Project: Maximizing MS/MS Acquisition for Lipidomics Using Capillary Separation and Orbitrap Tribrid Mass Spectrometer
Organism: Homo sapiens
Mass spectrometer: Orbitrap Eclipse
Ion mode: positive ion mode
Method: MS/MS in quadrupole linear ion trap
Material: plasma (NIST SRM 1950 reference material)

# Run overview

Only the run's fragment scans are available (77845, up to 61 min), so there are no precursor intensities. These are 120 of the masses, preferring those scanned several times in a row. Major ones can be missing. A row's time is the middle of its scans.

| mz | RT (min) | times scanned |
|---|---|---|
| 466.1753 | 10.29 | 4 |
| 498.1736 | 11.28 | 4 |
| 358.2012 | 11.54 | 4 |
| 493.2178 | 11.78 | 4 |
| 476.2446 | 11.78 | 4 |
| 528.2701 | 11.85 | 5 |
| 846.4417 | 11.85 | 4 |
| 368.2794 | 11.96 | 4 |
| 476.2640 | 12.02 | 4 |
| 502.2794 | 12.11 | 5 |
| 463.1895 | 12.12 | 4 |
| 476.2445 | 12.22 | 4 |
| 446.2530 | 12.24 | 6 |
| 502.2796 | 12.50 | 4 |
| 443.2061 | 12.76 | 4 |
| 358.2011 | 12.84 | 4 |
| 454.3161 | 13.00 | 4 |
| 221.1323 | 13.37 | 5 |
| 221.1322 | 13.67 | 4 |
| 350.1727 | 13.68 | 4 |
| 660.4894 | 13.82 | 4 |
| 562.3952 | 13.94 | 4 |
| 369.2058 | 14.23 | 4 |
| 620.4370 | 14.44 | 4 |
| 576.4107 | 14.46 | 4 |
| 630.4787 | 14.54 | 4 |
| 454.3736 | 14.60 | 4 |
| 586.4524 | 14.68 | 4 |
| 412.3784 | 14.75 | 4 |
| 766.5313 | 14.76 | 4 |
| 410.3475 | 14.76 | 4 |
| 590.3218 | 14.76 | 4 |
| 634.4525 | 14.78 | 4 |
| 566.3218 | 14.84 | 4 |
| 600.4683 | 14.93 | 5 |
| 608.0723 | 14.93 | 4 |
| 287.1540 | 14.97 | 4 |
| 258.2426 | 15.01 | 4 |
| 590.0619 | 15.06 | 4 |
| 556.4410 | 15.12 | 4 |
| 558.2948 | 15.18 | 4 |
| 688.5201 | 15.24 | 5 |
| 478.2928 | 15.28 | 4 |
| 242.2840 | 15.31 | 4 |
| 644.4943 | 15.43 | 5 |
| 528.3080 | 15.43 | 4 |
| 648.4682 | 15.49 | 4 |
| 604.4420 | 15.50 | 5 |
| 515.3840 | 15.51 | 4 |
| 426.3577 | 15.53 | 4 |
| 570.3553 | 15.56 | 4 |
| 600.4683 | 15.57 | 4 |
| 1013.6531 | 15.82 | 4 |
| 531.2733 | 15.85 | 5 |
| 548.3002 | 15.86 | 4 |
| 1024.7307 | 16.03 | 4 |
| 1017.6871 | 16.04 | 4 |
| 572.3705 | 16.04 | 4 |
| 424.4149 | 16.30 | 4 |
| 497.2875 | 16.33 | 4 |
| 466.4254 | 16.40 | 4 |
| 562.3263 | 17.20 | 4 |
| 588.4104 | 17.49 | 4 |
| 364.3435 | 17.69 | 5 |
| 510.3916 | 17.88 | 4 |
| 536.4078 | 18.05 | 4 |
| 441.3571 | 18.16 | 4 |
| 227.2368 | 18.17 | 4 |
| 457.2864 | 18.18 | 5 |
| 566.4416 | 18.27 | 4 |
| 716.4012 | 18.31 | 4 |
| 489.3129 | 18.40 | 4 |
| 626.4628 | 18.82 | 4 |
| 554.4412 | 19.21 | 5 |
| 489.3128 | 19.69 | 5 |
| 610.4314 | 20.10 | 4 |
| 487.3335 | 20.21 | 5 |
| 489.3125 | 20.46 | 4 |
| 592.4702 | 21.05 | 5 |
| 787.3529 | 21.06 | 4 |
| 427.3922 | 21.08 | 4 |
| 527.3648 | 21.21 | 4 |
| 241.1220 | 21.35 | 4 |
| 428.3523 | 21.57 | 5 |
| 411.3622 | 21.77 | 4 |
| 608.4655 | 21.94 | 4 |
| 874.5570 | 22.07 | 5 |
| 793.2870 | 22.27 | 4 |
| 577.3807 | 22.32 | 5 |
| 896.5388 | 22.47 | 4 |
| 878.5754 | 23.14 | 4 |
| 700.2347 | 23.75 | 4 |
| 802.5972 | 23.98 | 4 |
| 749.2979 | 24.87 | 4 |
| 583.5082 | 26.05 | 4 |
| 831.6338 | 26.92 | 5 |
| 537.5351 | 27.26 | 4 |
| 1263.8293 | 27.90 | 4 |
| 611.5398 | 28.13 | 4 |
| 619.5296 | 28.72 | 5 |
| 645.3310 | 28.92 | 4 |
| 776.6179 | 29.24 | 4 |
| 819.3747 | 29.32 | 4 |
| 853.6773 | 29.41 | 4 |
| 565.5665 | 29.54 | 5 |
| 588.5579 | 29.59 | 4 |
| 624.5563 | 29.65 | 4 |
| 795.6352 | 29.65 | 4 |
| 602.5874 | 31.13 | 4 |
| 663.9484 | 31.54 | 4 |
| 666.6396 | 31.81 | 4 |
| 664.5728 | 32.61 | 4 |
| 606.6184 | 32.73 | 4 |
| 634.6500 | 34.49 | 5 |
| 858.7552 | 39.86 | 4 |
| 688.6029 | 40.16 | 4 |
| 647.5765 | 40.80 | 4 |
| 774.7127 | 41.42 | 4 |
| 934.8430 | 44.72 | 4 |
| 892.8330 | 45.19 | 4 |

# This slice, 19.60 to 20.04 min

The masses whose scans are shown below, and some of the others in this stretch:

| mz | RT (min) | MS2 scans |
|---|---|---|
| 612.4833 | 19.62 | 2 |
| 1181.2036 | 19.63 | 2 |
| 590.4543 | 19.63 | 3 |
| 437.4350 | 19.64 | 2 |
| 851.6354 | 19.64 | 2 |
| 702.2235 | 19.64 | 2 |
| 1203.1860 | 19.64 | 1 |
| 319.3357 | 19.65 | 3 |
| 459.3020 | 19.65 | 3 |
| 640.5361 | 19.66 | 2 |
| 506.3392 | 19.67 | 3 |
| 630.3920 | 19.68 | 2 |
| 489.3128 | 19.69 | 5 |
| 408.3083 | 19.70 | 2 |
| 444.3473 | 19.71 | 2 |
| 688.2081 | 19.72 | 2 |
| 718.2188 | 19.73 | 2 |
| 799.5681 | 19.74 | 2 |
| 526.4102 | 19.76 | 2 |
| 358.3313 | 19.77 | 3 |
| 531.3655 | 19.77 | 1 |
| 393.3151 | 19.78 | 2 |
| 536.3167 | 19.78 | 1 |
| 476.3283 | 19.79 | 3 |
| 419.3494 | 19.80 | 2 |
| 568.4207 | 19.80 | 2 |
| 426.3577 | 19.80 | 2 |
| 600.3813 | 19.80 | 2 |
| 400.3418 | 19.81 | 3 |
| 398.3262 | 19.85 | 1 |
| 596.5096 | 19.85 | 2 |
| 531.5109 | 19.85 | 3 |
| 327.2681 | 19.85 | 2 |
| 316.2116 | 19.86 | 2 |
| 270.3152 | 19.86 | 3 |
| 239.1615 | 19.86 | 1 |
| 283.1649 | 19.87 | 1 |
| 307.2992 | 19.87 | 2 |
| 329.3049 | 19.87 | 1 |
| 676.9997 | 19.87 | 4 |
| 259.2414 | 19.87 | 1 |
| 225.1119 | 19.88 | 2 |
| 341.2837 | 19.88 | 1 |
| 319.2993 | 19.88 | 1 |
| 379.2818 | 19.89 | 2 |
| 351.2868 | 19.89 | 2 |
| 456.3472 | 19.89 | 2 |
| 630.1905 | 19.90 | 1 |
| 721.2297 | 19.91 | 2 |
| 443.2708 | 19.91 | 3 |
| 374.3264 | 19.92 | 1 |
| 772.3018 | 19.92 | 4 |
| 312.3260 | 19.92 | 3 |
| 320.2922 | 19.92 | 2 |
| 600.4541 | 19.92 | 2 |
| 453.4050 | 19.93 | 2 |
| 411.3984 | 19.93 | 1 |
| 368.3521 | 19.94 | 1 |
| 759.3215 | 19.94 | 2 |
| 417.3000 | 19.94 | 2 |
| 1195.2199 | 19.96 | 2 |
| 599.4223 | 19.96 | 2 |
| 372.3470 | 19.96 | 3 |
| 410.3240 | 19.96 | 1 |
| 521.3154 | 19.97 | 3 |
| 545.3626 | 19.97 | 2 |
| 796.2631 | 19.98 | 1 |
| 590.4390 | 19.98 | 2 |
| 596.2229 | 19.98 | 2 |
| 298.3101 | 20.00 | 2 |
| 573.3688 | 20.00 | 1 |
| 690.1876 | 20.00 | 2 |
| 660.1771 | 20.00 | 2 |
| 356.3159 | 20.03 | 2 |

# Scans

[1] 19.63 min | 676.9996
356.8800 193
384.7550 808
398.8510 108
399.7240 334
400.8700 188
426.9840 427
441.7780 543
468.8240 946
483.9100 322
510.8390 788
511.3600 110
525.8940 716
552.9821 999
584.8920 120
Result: Reads as inorganic or metal-containing ion.

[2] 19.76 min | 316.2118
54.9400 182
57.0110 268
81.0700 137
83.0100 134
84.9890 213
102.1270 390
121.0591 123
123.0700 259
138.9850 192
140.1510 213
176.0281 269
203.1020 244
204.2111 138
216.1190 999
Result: Best ion formula, uncertain: C16H30NO5+. Some main peaks are unassigned, so the spectrum may be mixed.

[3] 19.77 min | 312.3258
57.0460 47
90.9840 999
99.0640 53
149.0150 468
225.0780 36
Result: Best ion formula, uncertain: C20H42NO+. This scan alone may not settle the call. Some main peaks are unassigned, so the spectrum may be mixed.

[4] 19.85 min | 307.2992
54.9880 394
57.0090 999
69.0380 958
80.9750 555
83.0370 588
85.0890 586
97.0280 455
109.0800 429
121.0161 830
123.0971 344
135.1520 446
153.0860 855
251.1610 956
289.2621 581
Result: The ion is C21H39O+. This scan alone may not settle the call.

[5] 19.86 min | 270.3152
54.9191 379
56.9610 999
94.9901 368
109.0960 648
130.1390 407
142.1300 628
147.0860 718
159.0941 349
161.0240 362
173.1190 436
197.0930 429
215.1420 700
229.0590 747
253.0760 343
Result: Best ion formula, uncertain: C18H40N+. Some main peaks are unassigned, so the spectrum may be mixed.

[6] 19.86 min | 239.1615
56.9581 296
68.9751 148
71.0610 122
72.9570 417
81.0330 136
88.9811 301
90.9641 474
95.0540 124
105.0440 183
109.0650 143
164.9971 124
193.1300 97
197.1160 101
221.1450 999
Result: No confident formula. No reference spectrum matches.

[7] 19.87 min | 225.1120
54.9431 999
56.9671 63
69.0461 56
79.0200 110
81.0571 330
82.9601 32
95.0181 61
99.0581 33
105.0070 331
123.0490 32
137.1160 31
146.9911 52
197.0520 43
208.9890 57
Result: The ion is C12H17O4+. This scan alone may not settle the call.

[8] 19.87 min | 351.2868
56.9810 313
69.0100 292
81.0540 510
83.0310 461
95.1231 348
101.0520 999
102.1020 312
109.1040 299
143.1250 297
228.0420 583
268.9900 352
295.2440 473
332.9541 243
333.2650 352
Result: No confident formula. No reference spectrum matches.

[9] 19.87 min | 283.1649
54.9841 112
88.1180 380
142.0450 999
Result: Best ion formula, uncertain: C14H23N2O4+. This scan alone may not settle the call. Some main peaks are unassigned, so the spectrum may be mixed.

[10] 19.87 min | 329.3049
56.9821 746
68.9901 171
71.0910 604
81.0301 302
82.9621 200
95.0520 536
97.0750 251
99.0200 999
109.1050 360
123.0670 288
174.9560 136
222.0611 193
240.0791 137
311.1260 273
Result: Best ion formula, uncertain: C20H41O3+. Some main peaks are unassigned, so the spectrum may be mixed.

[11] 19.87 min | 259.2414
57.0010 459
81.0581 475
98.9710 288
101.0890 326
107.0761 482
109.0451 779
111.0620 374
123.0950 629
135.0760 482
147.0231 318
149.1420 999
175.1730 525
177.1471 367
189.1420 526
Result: No confident formula. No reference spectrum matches.

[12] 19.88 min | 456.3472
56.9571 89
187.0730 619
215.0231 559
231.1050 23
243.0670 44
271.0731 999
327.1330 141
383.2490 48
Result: Best ion formula, uncertain: C29H46NO3+. This scan alone may not settle the call. Some main peaks are unassigned, so the spectrum may be mixed.

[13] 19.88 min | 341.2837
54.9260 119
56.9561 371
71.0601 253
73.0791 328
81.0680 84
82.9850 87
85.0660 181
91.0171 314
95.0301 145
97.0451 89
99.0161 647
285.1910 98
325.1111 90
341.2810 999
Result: No confident formula. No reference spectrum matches.

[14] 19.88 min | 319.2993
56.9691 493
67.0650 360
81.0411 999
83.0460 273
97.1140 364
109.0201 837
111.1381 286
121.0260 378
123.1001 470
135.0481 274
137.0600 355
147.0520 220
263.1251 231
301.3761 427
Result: No confident formula. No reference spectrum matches.

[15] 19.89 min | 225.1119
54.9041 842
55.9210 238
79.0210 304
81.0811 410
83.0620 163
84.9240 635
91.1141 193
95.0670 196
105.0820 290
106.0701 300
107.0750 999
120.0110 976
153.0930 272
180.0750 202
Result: The ion is C12H17O4+. This scan alone may not settle the call. Some main peaks are unassigned, so the spectrum may be mixed.

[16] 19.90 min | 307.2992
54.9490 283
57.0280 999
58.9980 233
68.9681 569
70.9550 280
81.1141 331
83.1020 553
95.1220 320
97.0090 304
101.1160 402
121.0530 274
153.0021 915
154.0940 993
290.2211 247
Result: No confident formula. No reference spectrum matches.

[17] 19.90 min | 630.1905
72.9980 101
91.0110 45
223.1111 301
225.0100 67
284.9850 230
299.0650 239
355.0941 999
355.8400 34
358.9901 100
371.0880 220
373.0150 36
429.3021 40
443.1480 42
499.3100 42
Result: Formula candidates: C27H33N3NaO13+ 0.25. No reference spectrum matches.

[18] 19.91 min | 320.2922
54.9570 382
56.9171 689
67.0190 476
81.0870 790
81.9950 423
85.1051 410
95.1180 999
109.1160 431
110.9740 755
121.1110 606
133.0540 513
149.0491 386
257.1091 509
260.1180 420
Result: The ion is C19H39NNaO+. Another ion of the same compound would help confirm this.

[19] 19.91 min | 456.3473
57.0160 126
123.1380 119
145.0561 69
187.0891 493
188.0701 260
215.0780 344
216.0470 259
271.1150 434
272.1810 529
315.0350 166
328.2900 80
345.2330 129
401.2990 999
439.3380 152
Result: Best ion formula, uncertain: C29H46NO3+. This scan alone may not settle the call. Some main peaks are unassigned, so the spectrum may be mixed.

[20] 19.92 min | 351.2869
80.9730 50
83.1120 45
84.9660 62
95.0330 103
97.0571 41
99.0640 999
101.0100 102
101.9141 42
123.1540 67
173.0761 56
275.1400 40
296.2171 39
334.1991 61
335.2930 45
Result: Best ion formula, uncertain: C20H40NaO3+. Another ion of the same compound would help confirm this. Some main peaks are unassigned, so the spectrum may be mixed.

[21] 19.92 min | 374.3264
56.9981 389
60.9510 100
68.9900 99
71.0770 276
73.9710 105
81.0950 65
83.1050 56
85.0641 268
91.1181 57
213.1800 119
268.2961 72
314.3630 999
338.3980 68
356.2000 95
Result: Best ion formula, uncertain: C21H44NO4+. Some main peaks are unassigned, so the spectrum may be mixed.

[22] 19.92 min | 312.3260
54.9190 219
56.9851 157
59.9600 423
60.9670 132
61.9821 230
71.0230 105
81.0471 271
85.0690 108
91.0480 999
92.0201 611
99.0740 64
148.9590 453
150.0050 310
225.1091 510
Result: The ion is C20H42NO+. This scan alone may not settle the call. Some main peaks are unassigned, so the spectrum may be mixed.

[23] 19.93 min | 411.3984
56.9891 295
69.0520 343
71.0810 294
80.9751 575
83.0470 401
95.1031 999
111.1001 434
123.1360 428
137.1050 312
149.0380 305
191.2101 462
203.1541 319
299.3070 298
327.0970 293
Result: No confident formula. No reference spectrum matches.

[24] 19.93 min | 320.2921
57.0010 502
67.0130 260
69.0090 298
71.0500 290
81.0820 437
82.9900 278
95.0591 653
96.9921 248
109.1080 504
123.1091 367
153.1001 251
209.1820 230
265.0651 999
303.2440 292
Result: The ion is C19H39NNaO+. Another ion of the same compound would help confirm this. Some main peaks are unassigned, so the spectrum may be mixed.

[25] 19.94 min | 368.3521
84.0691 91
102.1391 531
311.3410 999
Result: Best ion formula, uncertain: C23H46NO2+. This scan alone may not settle the call. Some main peaks are unassigned, so the spectrum may be mixed.

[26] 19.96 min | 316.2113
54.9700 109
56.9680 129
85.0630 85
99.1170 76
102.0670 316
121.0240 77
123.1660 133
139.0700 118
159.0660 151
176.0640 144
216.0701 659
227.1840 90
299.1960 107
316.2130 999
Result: No confident formula. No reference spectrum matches.

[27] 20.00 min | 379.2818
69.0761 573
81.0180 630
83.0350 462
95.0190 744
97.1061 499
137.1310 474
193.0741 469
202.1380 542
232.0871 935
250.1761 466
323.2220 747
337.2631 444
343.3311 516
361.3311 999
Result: Best ion formula, uncertain: C21H40NaO4+. Another ion of the same compound would help confirm this.

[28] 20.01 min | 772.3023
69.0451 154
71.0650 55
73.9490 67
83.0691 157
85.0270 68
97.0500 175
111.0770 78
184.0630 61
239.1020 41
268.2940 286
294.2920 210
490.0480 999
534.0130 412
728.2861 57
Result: Best ion formula, uncertain: C35H50NO18+. This scan alone may not settle the call.

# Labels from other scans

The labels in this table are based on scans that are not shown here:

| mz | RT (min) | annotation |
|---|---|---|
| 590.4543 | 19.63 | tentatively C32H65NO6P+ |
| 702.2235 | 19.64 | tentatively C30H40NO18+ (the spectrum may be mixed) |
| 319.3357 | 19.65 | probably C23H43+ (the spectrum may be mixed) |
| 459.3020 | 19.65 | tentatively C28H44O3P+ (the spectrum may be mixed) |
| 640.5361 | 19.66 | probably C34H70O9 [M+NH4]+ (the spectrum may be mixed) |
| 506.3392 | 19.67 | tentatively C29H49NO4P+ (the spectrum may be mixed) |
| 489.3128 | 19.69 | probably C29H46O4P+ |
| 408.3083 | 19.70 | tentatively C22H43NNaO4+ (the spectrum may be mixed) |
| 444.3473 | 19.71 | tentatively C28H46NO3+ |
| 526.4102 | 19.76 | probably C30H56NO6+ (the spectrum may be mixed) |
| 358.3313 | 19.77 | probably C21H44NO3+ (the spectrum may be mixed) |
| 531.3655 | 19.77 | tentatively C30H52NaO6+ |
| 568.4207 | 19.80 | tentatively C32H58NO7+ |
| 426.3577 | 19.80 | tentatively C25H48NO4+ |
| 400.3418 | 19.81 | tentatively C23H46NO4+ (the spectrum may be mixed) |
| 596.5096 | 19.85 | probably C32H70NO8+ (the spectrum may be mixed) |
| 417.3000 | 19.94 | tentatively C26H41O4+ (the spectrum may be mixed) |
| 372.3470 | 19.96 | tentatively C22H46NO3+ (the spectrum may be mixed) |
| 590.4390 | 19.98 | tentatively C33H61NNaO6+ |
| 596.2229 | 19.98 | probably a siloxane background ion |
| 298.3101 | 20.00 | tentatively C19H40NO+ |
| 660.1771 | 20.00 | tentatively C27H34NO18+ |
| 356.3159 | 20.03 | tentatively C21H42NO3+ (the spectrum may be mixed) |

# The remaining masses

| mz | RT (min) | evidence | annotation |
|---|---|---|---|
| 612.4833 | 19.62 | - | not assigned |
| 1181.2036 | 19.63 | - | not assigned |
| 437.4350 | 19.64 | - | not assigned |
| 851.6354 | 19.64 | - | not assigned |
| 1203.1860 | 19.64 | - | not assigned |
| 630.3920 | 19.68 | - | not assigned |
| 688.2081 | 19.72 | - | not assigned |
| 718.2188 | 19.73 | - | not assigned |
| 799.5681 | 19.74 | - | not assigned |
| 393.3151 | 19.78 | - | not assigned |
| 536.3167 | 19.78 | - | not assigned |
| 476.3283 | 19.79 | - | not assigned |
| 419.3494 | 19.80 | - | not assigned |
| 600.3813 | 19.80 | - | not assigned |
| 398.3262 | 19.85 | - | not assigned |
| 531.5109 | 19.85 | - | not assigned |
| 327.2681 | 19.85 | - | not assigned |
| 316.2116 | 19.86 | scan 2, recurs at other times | tentatively C16H30NO5+ (the spectrum may be mixed) (perhaps background, or a peak's tail) |
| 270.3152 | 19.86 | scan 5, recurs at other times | tentatively C18H40N+ (the spectrum may be mixed) (perhaps background, or a peak's tail) |
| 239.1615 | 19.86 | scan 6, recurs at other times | not assigned (perhaps background, or a peak's tail) |
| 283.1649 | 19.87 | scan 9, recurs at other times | tentatively C14H23N2O4+ (the spectrum may be mixed) (perhaps background, or a peak's tail) |
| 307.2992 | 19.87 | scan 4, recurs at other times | probably C21H39O+ (perhaps background, or a peak's tail) |
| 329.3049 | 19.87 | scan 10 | tentatively C20H41O3+ (the spectrum may be mixed) |
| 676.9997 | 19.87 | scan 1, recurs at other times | probably an inorganic or metal-containing ion (perhaps background, or a peak's tail) |
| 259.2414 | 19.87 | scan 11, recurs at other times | not assigned (perhaps background, or a peak's tail) |
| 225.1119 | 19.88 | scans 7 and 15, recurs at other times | probably C12H17O4+ (perhaps background, or a peak's tail) |
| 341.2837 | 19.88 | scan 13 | not assigned |
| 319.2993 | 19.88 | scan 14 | not assigned |
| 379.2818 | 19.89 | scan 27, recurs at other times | tentatively C21H40NaO4+ (perhaps background, or a peak's tail) |
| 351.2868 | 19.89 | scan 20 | tentatively C20H40NaO3+ (the spectrum may be mixed) |
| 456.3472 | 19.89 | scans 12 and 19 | tentatively C29H46NO3+ (the spectrum may be mixed) |
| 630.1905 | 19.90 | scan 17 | not assigned |
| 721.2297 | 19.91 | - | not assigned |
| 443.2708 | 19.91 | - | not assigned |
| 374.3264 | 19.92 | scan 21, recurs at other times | tentatively C21H44NO4+ (the spectrum may be mixed) (perhaps background, or a peak's tail) |
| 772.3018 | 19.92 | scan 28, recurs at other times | tentatively C35H50NO18+ (perhaps background, or a peak's tail) |
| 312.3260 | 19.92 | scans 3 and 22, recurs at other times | tentatively C20H42NO+ (the spectrum may be mixed) (perhaps background, or a peak's tail) |
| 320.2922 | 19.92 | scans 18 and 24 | probably C19H39NNaO+ |
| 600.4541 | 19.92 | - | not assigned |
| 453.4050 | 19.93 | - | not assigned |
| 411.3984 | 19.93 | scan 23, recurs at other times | not assigned (perhaps background, or a peak's tail) |
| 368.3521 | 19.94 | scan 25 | tentatively C23H46NO2+ (the spectrum may be mixed) |
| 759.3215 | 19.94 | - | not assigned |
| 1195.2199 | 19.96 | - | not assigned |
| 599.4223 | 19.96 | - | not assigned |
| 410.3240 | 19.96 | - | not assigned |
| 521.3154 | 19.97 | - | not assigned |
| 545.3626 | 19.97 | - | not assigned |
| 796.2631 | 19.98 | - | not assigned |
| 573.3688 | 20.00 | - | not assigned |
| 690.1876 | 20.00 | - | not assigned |